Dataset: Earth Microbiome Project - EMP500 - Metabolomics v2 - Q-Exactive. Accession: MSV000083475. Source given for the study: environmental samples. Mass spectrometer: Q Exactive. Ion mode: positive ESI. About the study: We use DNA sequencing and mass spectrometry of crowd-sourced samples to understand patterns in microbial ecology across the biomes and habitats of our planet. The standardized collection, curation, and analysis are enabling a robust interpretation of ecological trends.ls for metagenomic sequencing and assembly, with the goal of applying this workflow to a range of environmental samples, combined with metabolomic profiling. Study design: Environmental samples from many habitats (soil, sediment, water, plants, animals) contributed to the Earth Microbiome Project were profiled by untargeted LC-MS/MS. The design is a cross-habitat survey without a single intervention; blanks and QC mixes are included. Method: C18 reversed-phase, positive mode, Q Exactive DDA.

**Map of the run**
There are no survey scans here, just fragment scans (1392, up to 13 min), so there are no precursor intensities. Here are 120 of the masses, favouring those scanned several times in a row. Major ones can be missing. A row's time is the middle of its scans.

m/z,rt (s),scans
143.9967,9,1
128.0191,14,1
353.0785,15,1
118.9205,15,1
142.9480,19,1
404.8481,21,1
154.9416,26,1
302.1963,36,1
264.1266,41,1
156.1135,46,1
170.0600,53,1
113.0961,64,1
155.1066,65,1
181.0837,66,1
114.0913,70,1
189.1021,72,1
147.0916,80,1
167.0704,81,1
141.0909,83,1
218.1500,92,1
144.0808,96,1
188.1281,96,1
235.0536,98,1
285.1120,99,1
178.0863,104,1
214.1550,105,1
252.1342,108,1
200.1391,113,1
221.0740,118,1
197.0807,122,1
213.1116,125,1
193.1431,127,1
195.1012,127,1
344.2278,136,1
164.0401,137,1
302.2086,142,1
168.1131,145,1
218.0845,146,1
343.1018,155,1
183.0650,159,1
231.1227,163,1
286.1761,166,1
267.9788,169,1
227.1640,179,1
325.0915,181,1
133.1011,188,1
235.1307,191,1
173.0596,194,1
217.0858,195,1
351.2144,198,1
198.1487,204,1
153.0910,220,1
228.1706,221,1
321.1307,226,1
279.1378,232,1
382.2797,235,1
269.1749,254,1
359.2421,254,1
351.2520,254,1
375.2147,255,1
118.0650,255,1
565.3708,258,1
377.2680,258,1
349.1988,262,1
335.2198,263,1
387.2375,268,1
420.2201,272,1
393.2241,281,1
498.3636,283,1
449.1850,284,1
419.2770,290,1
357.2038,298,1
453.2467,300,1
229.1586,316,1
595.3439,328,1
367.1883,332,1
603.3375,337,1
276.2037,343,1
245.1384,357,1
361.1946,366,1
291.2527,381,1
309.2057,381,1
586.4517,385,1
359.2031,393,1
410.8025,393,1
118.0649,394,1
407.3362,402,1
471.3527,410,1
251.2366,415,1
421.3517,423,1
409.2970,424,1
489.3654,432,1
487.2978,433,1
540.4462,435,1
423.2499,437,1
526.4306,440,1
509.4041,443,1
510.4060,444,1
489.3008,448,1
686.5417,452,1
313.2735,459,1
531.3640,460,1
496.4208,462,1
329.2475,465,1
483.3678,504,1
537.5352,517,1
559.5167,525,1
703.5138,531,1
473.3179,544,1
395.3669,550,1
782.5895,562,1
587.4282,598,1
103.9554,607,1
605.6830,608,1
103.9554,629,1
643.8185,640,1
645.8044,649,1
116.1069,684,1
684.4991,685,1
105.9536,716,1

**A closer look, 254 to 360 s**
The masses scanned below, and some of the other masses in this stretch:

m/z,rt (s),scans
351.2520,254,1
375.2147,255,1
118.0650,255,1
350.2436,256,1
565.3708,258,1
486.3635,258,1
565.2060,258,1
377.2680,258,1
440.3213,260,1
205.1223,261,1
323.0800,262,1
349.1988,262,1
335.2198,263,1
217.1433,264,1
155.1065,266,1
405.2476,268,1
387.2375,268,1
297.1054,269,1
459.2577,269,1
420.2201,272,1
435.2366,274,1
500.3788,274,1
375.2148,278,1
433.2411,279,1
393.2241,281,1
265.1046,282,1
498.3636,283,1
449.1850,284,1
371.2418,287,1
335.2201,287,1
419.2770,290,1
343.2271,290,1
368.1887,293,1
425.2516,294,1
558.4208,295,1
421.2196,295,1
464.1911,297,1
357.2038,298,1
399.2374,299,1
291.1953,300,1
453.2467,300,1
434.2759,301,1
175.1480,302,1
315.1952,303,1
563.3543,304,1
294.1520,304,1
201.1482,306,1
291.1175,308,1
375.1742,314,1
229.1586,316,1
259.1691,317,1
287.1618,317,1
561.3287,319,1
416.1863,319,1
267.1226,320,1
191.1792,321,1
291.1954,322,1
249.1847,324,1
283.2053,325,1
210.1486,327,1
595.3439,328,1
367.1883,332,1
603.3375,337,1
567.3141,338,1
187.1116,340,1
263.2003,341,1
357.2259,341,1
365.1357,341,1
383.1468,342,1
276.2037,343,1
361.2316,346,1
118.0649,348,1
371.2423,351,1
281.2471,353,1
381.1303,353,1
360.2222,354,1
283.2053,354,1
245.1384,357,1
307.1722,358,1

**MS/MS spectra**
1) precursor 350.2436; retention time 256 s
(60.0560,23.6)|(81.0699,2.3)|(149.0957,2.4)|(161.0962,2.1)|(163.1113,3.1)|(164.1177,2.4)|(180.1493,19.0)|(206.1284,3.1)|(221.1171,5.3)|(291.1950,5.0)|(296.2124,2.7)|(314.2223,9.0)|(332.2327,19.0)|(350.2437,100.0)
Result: C19H32N3O3+; most likely C19H31N3O3 as [M+H]+. No structure assigned. Estimated probability 0.88.
Peaks:
- m/z 81.0699 C6H9+
- m/z 149.0957 C10H13O+
- m/z 161.0962 C11H13O+ (loss of C8H19N3O2)
- m/z 163.1113 C11H15O+ (loss of C8H17N3O2)
- m/z 164.1177 C9H14N3+ (loss of C10H18O3)
- m/z 180.1493 C10H18N3+ (loss of C9H14O3)
- m/z 206.1284 C11H16N3O+ (loss of C8H16O2)
- m/z 221.1171 C13H17O3+ (loss of C6H15N3)
- m/z 291.1950 C18H27O3+ (loss of CH5N3)
- m/z 296.2124 C19H26N3+ (loss of 3 H2O)
- m/z 314.2223 C19H28N3O+ (loss of 2 H2O)
- m/z 332.2327 C19H30N3O2+ (loss of H2O)
- m/z 350.2437 precursor

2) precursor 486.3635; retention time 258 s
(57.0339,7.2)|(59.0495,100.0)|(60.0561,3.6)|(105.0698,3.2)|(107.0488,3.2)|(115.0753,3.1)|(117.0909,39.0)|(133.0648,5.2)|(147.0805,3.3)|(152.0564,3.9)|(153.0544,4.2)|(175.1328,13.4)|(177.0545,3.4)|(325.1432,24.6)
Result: Best ion formula, uncertain: C23H52NO9+. Estimated probability 0.57.
Peaks:
- m/z 57.0339 C3H5O+
- m/z 59.0495 C3H7O+
- m/z 117.0909 C6H13O2+
- m/z 133.0648 C9H9O+
- m/z 153.0544 C8H9O3+
- m/z 175.1328 C9H19O3+
Structure candidates for C23H48O9 [M+NH4]+, most likely first:
- CC(CO)OCC(C)OCC(C)OCC(C)OCC(C)OCC(C)OCC(C)OCCO (in silico), p=11%
- CC(O)COC(C)COC(C)COC(C)COC(C)COC(C)COC(C)COCCO (in silico), p=3%
- not listed, p=86%

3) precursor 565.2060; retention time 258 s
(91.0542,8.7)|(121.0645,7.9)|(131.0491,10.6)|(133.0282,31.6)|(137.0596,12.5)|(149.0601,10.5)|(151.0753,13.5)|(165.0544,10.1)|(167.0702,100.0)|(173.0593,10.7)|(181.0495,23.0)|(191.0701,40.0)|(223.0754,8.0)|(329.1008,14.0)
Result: Ion formula C31H33O10+; adduct and structure open. Estimated probability 0.93.
Peaks:
- m/z 91.0542 C7H7+
- m/z 121.0645 C8H9O+
- m/z 131.0491 C9H7O+
- m/z 133.0282 C8H5O2+
- m/z 137.0596 C8H9O2+
- m/z 149.0601 C9H9O2+
- m/z 151.0753 C9H11O2+
- m/z 165.0544 C9H9O3+
- m/z 167.0702 C9H11O3+
- m/z 173.0593 C11H9O2+
- m/z 181.0495 C9H9O4+
- m/z 191.0701 C11H11O3+
- m/z 223.0754 C15H11O2+
- m/z 329.1008 C18H17O6+

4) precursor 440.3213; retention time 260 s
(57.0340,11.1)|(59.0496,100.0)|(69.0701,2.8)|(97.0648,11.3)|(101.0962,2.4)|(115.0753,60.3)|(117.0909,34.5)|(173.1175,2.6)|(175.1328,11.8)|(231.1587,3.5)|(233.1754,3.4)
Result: C21H46NO8+; most likely C21H42O8 as [M+NH4]+. No structure assigned. Estimated probability 1.00. Class: Organooxygen compounds.
Peaks:
- m/z 57.0340 C3H5O+
- m/z 59.0496 C3H7O+
- m/z 97.0648 C6H9O+
- m/z 115.0753 C6H11O2+
- m/z 117.0909 C6H13O2+
- m/z 175.1328 C9H19O3+
Structure candidates for C21H42O8 [M+NH4]+, most likely first:
- CC(O)COC(C)COC(C)COC(C)COC(C)COC(C)COCC1CO1 (in silico), p=10%
- CC(=O)COC(C)COC(C)COC(C)COC(C)COC(C)COC(C)CO (in silico), p=3%
- not listed, p=87%

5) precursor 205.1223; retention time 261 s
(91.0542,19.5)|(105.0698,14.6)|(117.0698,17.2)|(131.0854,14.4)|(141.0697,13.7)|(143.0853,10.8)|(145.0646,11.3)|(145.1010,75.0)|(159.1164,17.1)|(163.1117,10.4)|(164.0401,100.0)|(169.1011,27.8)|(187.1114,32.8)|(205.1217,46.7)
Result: Ion formula C13H17O2+; adduct and structure open. Estimated probability 0.99.
Peaks:
- m/z 91.0542 C7H7+ (loss of C6H10O2)
- m/z 105.0698 C8H9+ (loss of C5H8O2)
- m/z 117.0698 C9H9+ (loss of C4H8O2)
- m/z 131.0854 C10H11+ (loss of C3H6O2)
- m/z 141.0697 C11H9+
- m/z 143.0853 C11H11+ (loss of C2H6O2)
- m/z 145.0646 C10H9O+ (loss of C3H8O)
- m/z 145.1010 C11H13+ (loss of C2H4O2)
- m/z 159.1164 C12H15+ (loss of CH2O2)
- m/z 163.1117 C11H15O+ (loss of C2H2O)
- m/z 169.1011 C13H13+ (loss of 2 H2O)
- m/z 187.1114 C13H15O+ (loss of H2O)
- m/z 205.1217 precursor
Structure candidates for C13H16O2 [M+H]+, most likely first:
- 8a-prop-2-enyl-3,4,7,8-tetrahydro-2H-naphthalene-1,6-dione, C=CCC12CCC(=O)C=C1CCCC2=O, p=18%
- not listed, p=82%

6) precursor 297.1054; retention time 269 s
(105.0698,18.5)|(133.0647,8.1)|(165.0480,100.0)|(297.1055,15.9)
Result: Best ion formula, uncertain: C17H17N2OS+. Estimated probability 0.89.
Peaks:
- m/z 105.0698 C8H9+ (loss of C9H8N2OS)
- m/z 133.0647 C9H9O+ (loss of C8H8N2S)
- m/z 165.0480 C8H9N2S+ (loss of C9H8O)
- m/z 297.1055 precursor

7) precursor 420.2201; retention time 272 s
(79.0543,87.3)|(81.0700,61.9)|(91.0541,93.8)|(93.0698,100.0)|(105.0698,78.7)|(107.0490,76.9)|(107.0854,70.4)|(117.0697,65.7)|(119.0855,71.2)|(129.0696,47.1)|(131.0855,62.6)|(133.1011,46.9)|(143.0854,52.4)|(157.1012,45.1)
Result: Best ion formula, uncertain: C23H34NO4S+. Estimated probability 0.53.
Peaks:
- m/z 79.0543 C6H7+
- m/z 81.0700 C6H9+
- m/z 91.0541 C7H7+
- m/z 93.0698 C7H9+
- m/z 105.0698 C8H9+
- m/z 107.0490 C7H7O+
- m/z 107.0854 C8H11+
- m/z 117.0697 C9H9+
- m/z 119.0855 C9H11+
- m/z 129.0696 C10H9+
- m/z 131.0855 C10H11+
- m/z 133.1011 C10H13+
- m/z 143.0854 C11H11+
- m/z 157.1012 C12H13+

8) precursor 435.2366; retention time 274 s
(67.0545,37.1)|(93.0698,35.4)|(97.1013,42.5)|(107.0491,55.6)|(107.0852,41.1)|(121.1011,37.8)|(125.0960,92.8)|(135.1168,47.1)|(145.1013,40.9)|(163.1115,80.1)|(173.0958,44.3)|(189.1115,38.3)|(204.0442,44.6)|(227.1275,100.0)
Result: Best ion formula, uncertain: C22H36NaO7+. Another ion of the same compound would help confirm this. Estimated probability 0.55.
Peaks:
- m/z 67.0545 C5H7+
- m/z 93.0698 C7H9+
- m/z 97.1013 C7H13+
- m/z 107.0491 C7H7O+
- m/z 107.0852 C8H11+
- m/z 121.1011 C9H13+
- m/z 125.0960 C8H13O+
- m/z 135.1168 C10H15+
- m/z 145.1013 C11H13+
- m/z 163.1115 C11H15O+
- m/z 173.0958 C12H13O+
- m/z 189.1115 C9H17O4+
- m/z 227.1275 C12H19O4+

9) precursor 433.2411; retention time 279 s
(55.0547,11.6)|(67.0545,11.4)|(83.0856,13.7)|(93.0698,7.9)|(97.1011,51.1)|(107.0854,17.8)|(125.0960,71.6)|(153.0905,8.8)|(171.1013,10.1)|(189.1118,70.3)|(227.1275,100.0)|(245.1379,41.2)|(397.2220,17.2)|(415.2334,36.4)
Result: Best ion formula, uncertain: C21H37O9+.
Peaks:
- m/z 55.0547 C4H7+
- m/z 67.0545 C5H7+
- m/z 83.0856 C6H11+
- m/z 93.0698 C7H9+
- m/z 97.1011 C7H13+
- m/z 107.0854 C8H11+
- m/z 125.0960 C8H13O+
- m/z 153.0905 C9H13O2+
- m/z 171.1013 C9H15O3+
- m/z 189.1118 C9H17O4+
- m/z 227.1275 C12H19O4+
- m/z 245.1379 C12H21O5+ (loss of C9H16O4)
- m/z 397.2220 C21H33O7+ (loss of 2 H2O)
- m/z 415.2334 C21H35O8+ (loss of H2O)

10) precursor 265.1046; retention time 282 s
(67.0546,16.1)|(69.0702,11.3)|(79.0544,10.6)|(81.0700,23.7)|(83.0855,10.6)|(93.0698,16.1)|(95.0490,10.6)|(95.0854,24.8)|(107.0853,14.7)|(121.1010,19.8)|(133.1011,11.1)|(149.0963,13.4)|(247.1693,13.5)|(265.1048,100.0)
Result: C12H18NaO5+; most likely C12H18O5 as [M+Na]+. No structure assigned. Estimated probability 0.90.
Peaks:
- m/z 67.0546 C5H7+ (loss of C7H11NaO5)
- m/z 69.0702 C5H9+ (loss of C7H9NaO5)
- m/z 79.0544 C6H7+ (loss of C6H11NaO5)
- m/z 81.0700 C6H9+ (loss of C6H9NaO5)
- m/z 83.0855 C6H11+ (loss of C6H7NaO5)
- m/z 93.0698 C7H9+ (loss of C5H9NaO5)
- m/z 95.0490 C6H7O+ (loss of C6H11NaO4)
- m/z 95.0854 C7H11+ (loss of C5H7NaO5)
- m/z 107.0853 C8H11+ (loss of C4H7NaO5)
- m/z 121.1010 C9H13+ (loss of C3H5NaO5)
- m/z 133.1011 C10H13+ (loss of C2H5NaO5)
- m/z 149.0963 C10H13O+ (loss of C2H5NaO4)
- m/z 265.1048 precursor

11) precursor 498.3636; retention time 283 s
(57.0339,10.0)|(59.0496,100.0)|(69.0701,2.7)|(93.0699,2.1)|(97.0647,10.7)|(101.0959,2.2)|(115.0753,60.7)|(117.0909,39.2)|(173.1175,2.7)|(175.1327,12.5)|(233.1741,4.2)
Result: C24H52NO9+; most likely C24H48O9 as [M+NH4]+. No structure assigned. Estimated probability 0.88. Class: Organooxygen compounds.
Peaks:
- m/z 57.0339 C3H5O+
- m/z 59.0496 C3H7O+
- m/z 97.0647 C6H9O+
- m/z 115.0753 C6H11O2+
- m/z 117.0909 C6H13O2+
- m/z 175.1327 C9H19O3+
- m/z 233.1741 C12H25O4+

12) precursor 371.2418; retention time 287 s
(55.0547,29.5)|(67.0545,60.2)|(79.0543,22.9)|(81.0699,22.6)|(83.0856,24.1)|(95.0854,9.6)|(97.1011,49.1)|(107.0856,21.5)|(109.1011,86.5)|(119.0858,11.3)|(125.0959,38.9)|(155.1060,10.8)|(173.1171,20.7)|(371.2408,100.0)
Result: C20H35O6+; most likely C20H34O6 as [M+H]+. No structure assigned. Estimated probability 0.79.
Peaks:
- m/z 55.0547 C4H7+
- m/z 67.0545 C5H7+
- m/z 79.0543 C6H7+
- m/z 81.0699 C6H9+
- m/z 83.0856 C6H11+
- m/z 95.0854 C7H11+
- m/z 97.1011 C7H13+
- m/z 107.0856 C8H11+
- m/z 109.1011 C8H13+
- m/z 119.0858 C9H11+
- m/z 125.0959 C8H13O+
- m/z 155.1060 C9H15O2+
- m/z 173.1171 C9H17O3+ (loss of C11H18O3)
- m/z 371.2408 precursor

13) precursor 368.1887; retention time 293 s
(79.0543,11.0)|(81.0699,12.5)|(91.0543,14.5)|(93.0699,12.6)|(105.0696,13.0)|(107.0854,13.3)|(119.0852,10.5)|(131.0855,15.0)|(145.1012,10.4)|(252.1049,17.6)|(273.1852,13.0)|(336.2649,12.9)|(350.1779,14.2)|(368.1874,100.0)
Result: Ion formula C19H30NO4S+; adduct and structure open. Estimated probability 0.97.
Peaks:
- m/z 79.0543 C6H7+
- m/z 81.0699 C6H9+
- m/z 91.0543 C7H7+
- m/z 93.0699 C7H9+
- m/z 105.0696 C8H9+
- m/z 107.0854 C8H11+
- m/z 119.0852 C9H11+
- m/z 131.0855 C10H11+
- m/z 145.1012 C11H13+
- m/z 252.1049 C13H18NO2S+ (loss of C6H12O2)
- m/z 273.1852 C18H25O2+ (loss of CH5NO2S)
- m/z 350.1779 C19H28NO3S+ (loss of H2O)
- m/z 368.1874 precursor

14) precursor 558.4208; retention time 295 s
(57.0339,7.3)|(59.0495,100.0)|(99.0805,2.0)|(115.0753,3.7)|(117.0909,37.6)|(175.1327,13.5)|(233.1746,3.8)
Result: [M+NH4]+ of C27H56O10: PPG (9), CC(O)COC(C)COC(C)COC(C)COC(C)COC(C)COC(C)COC(C)COC(C)CO. Estimated probability 0.97. Class: Organooxygen compounds.
Peaks:
- m/z 57.0339 C3H5O+
- m/z 59.0495 C3H7O+
- m/z 117.0909 C6H13O2+
- m/z 175.1327 C9H19O3+
Structure candidates for C27H56O10 [M+NH4]+, most likely first:
- PPG (9), CC(O)COC(C)COC(C)COC(C)COC(C)COC(C)COC(C)COC(C)COC(C)CO, p=97%
- not listed, p=3%

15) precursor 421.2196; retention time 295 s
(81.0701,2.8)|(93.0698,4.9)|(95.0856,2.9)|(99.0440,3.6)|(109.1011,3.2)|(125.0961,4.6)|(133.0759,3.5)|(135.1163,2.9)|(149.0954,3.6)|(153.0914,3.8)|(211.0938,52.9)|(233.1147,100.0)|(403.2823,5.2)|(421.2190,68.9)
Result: C21H34NaO7+; most likely C21H34O7 as [M+Na]+. No structure assigned. Estimated probability 0.94.
Peaks:
- m/z 93.0698 C7H9+
- m/z 125.0961 C8H13O+
- m/z 211.0938 C9H16NaO4+
- m/z 233.1147 C12H18NaO3+ (loss of C9H16O4)
- m/z 421.2190 precursor

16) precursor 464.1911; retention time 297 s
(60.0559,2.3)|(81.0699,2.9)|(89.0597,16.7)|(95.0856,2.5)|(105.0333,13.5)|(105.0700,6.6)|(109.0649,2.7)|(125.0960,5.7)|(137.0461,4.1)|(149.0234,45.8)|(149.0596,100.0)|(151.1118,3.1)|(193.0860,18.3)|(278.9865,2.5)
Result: Ion formula C23H30NO9+; adduct and structure open. Estimated probability 1.00. Class: Benzene and substituted derivatives.
Peaks:
- m/z 89.0597 C4H9O2+
- m/z 105.0333 C7H5O+
- m/z 105.0700 C8H9+
- m/z 125.0960 C8H13O+
- m/z 149.0234 C8H5O3+
- m/z 149.0596 C9H9O2+
- m/z 193.0860 C11H13O3+

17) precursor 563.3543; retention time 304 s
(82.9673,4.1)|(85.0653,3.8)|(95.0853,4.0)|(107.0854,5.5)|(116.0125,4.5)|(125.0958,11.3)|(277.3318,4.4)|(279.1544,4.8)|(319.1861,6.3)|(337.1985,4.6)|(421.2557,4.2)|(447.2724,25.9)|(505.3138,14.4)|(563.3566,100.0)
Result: C30H52NaO8+; most likely C30H52O8 as [M+Na]+. No structure assigned. A better scan would help confirm this. Estimated probability 0.78.
Peaks:
- m/z 85.0653 C5H9O+
- m/z 95.0853 C7H11+
- m/z 107.0854 C8H11+
- m/z 125.0958 C8H13O+
- m/z 337.1985 C17H30NaO5+
- m/z 421.2557 C22H38NaO6+ (loss of C8H14O2)
- m/z 447.2724 C24H40NaO6+ (loss of C6H12O2)
- m/z 505.3138 C27H46NaO7+ (loss of C3H6O)
- m/z 563.3566 precursor
Structure candidates for C30H52O8 [M+Na]+, most likely first:
- CC(C)(O)C=CCC(C)(O)C1CCC(C)(C2CCC(C3(C)CCC(C(C)(O)CC=CC(C)(C)OO)O3)O2)O1, p=17%
- not listed, p=83%

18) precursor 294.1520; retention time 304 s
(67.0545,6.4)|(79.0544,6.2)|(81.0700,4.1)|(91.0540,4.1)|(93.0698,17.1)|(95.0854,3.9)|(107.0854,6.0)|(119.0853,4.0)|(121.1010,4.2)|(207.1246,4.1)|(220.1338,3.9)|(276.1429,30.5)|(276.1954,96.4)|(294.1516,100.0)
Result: Small ions: 107.0854 C8H11+, 93.0698 C7H9+, 79.0544 C6H7+, 67.0545 C5H7+. No formula scored well. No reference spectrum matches.

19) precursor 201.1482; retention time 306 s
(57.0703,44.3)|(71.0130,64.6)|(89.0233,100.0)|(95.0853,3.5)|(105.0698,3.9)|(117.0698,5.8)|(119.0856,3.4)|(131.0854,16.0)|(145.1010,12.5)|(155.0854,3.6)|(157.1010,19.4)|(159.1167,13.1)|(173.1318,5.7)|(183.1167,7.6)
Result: C11H21O3+; most likely C11H20O3 as [M+H]+. No structure assigned. Estimated probability 0.84.
Peaks:
- m/z 57.0703 C4H9+ (loss of C7H12O3)
- m/z 71.0130 C3H3O2+ (loss of C8H18O)
- m/z 89.0233 C3H5O3+ (loss of C8H16)
- m/z 117.0698 C9H9+
- m/z 131.0854 C10H11+
Structure candidates for C11H20O3 [M+H]+, most likely first:
- octyl 3-oxopropanoate, CCCCCCCCOC(=O)CC=O, p=11%
- butyl 3-butoxyprop-2-enoate, CCCCOC=CC(=O)OCCCC, p=9%
- not listed, p=80%

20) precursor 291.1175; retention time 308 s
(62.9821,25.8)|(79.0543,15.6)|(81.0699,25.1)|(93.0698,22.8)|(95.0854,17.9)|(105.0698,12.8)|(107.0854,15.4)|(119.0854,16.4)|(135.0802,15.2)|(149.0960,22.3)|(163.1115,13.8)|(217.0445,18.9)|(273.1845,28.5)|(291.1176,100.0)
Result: Small ions: 163.1115 C11H15O+, 149.0960 C10H13O+, 135.0802 C9H11O+, 119.0854 C9H11+, 107.0854 C8H11+, 105.0698 C8H9+, 95.0854 C7H11+, 93.0698 C7H9+, 81.0699 C6H9+, 79.0543 C6H7+. No formula scored well. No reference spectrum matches.

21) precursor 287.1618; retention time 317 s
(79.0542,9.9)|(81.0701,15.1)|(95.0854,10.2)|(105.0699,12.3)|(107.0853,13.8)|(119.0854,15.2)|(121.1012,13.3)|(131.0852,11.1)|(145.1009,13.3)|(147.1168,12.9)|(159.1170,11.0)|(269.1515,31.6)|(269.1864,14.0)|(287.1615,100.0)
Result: Best ion formula, uncertain: C16H24NaO3+. Estimated probability 0.57.
Peaks:
- m/z 79.0542 C6H7+
- m/z 81.0701 C6H9+
- m/z 95.0854 C7H11+ (loss of C9H13NaO3)
- m/z 105.0699 C8H9+ (loss of C8H15NaO3)
- m/z 107.0853 C8H11+ (loss of C8H13NaO3)
- m/z 119.0854 C9H11+ (loss of C7H13NaO3)
- m/z 121.1012 C9H13+ (loss of C7H11NaO3)
- m/z 131.0852 C10H11+ (loss of C6H13NaO3)
- m/z 145.1009 C11H13+ (loss of C5H11NaO3)
- m/z 147.1168 C11H15+ (loss of C5H9NaO3)
- m/z 159.1170 C12H15+ (loss of C4H9NaO3)
- m/z 269.1515 C16H22NaO2+ (loss of H2O)
- m/z 287.1615 precursor

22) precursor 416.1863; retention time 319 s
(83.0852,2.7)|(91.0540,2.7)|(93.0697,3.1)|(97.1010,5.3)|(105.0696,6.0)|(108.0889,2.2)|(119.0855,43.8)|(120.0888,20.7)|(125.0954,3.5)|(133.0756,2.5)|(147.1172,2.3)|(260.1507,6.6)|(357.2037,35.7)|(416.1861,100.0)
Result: Small ions: 147.1172 C11H15+, 133.0756 C8H9N2+, 119.0855 C9H11+, 105.0696 C8H9+, 97.1010 C7H13+, 93.0697 C7H9+, 91.0540 C7H7+, 83.0852 C6H11+. No formula scored well. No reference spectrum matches.

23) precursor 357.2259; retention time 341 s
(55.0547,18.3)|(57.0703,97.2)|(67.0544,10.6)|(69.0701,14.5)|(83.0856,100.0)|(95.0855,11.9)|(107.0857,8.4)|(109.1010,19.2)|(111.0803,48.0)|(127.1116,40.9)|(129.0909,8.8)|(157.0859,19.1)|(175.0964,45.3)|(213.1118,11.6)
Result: Best ion formula, uncertain: C19H33O6+. Estimated probability 0.69.
Peaks:
- m/z 55.0547 C4H7+
- m/z 57.0703 C4H9+
- m/z 67.0544 C5H7+
- m/z 69.0701 C5H9+
- m/z 83.0856 C6H11+
- m/z 95.0855 C7H11+
- m/z 107.0857 C8H11+
- m/z 109.1010 C8H13+
- m/z 111.0803 C7H11O+
- m/z 127.1116 C8H15O+
- m/z 129.0909 C7H13O2+
- m/z 157.0859 C8H13O3+
- m/z 175.0964 C8H15O4+ (loss of C11H18O2)
- m/z 213.1118 C11H17O4+ (loss of C8H16O2)

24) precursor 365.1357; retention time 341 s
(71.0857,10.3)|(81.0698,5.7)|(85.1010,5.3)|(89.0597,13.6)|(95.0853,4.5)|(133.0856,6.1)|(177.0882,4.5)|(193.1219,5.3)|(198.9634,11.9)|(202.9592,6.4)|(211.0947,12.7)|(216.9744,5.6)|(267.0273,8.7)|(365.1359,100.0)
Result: C20H22NaO5+; most likely C20H22O5 as [M+Na]+. No structure assigned. Estimated probability 0.75.
Peaks:
- m/z 71.0857 C5H11+
- m/z 81.0698 C6H9+
- m/z 85.1010 C6H13+
- m/z 95.0853 C7H11+
- m/z 177.0882 C9H14NaO2+ (loss of C11H8O3)
- m/z 193.1219 C12H17O2+ (loss of C8H5NaO3)
- m/z 211.0947 C9H16NaO4+ (loss of C11H6O)
- m/z 365.1359 precursor

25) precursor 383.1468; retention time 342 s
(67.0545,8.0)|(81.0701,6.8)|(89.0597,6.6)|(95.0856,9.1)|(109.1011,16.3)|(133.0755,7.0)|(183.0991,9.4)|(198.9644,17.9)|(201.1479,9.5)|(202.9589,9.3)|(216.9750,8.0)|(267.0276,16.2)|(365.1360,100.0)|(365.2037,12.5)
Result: Neutral losses: H2O to 365.1360. Small ions: 133.0755 C8H9N2+, 109.1011 C8H13+, 95.0856 C7H11+, 89.0597 C4H9O2+, 81.0701 C6H9+, 67.0545 C5H7+. No formula scored well. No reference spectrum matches.

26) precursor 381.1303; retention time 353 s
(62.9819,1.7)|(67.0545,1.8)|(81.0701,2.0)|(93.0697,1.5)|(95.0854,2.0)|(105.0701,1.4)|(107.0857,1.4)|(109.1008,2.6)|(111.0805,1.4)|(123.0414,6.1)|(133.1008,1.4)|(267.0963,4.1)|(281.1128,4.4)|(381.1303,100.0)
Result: [M+Na]+ of C20H22O6; best candidate, uncertain: Triptonide, CC(C)C12OC1C1OC13C1(C)CCC4=C(COC4=O)C1CC1OC13C2=O. Estimated probability 0.57.
Peaks:
- m/z 67.0545 C5H7+
- m/z 81.0701 C6H9+
- m/z 93.0697 C7H9+
- m/z 95.0854 C7H11+
- m/z 105.0701 C8H9+
- m/z 107.0857 C8H11+
- m/z 109.1008 C8H13+
- m/z 111.0805 C7H11O+
- m/z 123.0414 C5H8NaO2+
- m/z 133.1008 C10H13+
- m/z 381.1303 precursor
Structure candidates for C20H22O6 [M+Na]+, most likely first:
- Triptonide, CC(C)C12OC1C1OC13C1(C)CCC4=C(COC4=O)C1CC1OC13C2=O, p=57%
- CC(C)C12OC1C13OC1CC1C4=C(CCC1(C)C31OC1C2=O)C(=O)OC4, p=9%
- CC(C)C12OC1C1OC13C1(CC(O1)C1C4=C(CCC13C)C(=O)OC4)C2=O, p=7%
- CC(C)C12OC1C1OC13C1(C)CCC4=C(C(=O)OC4)C1CC1OC13C2=O, p=4%
- not listed, p=23%

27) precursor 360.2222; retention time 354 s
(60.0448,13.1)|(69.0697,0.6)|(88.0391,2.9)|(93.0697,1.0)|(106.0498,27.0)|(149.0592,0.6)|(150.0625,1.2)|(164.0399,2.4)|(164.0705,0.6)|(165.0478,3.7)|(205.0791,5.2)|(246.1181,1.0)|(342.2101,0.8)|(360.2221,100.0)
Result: Best ion formula, uncertain: C20H32NaO4+. The selected precursor is its M+1 isotope peak.

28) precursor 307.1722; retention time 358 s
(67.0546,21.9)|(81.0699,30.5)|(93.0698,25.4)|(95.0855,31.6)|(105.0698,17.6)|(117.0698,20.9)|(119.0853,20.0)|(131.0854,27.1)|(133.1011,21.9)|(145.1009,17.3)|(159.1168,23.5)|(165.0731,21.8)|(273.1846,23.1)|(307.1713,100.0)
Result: Best ion formula, uncertain: C18H27O2S+. Estimated probability 0.53.
Peaks:
- m/z 67.0546 C5H7+
- m/z 81.0699 C6H9+
- m/z 93.0698 C7H9+
- m/z 95.0855 C7H11+
- m/z 105.0698 C8H9+
- m/z 117.0698 C9H9+ (loss of C9H18O2S)
- m/z 119.0853 C9H11+ (loss of C9H16O2S)
- m/z 131.0854 C10H11+ (loss of C8H16O2S)
- m/z 133.1011 C10H13+ (loss of C8H14O2S)
- m/z 145.1009 C11H13+ (loss of C7H14O2S)
- m/z 159.1168 C12H15+ (loss of C6H12O2S)
- m/z 165.0731 C10H13S+ (loss of C8H14O2)
- m/z 273.1846 C18H25O2+ (loss of H2S)
- m/z 307.1713 precursor

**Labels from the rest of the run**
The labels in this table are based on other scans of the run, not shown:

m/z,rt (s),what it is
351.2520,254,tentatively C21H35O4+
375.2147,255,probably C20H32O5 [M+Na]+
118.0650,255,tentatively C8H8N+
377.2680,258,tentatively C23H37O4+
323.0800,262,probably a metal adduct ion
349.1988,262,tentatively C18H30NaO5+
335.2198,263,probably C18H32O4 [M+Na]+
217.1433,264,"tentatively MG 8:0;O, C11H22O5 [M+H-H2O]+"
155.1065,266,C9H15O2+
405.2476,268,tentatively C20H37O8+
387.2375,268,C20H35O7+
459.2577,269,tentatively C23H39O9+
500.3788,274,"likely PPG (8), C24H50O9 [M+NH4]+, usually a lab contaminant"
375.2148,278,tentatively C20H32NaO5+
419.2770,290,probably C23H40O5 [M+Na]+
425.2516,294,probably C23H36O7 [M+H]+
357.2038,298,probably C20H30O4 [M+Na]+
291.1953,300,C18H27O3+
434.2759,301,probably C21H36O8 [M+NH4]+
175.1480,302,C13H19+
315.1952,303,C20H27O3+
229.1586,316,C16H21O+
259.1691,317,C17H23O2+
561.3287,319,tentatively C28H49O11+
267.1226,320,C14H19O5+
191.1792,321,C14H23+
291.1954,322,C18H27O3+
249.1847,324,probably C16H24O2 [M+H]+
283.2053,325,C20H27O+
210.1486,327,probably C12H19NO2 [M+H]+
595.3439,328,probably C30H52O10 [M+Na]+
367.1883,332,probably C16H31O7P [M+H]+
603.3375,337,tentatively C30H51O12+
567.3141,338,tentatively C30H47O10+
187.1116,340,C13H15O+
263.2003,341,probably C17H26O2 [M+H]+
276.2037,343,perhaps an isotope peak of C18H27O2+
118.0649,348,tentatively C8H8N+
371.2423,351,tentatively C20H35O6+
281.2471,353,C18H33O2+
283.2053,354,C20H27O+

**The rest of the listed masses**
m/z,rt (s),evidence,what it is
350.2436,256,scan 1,probably C19H31N3O3 [M+H]+
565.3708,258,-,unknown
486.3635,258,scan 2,tentatively C23H52NO9+
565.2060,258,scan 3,C31H33O10+
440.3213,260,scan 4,probably C21H42O8 [M+NH4]+
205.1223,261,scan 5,C13H17O2+
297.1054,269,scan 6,tentatively C17H17N2OS+
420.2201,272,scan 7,tentatively C23H34NO4S+
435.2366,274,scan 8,tentatively C22H36NaO7+
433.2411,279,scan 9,tentatively C21H37O9+
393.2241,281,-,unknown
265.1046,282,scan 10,probably C12H18O5 [M+Na]+
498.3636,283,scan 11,probably C24H48O9 [M+NH4]+
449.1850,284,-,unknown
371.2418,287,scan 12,probably C20H34O6 [M+H]+
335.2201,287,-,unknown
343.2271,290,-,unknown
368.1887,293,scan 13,C19H30NO4S+
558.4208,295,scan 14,"PPG (9), C27H56O10 [M+NH4]+, usually a lab contaminant"
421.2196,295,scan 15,probably C21H34O7 [M+Na]+
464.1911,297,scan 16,C23H30NO9+
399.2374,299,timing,probably [M+H]+ of the molecule that gives 421.2196 (C21H34O7)
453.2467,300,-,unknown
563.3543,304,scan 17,probably C30H52O8 [M+Na]+
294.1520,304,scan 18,unknown
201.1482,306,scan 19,probably C11H20O3 [M+H]+
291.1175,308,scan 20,unknown
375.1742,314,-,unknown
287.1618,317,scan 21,tentatively C16H24NaO3+
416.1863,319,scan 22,unknown
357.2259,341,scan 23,tentatively C19H33O6+
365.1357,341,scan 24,probably C20H22O5 [M+Na]+
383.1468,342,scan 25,unknown
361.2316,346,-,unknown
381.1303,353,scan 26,"tentatively Triptonide, C20H22O6 [M+Na]+"
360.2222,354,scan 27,perhaps an isotope peak of C20H32NaO4+
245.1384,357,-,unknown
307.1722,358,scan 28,tentatively C18H27O2S+

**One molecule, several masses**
- At 295 s, 2 masses probably come from one molecule, C21H34O7: 421.2196 [M+Na]+ and 399.2374 [M+H]+.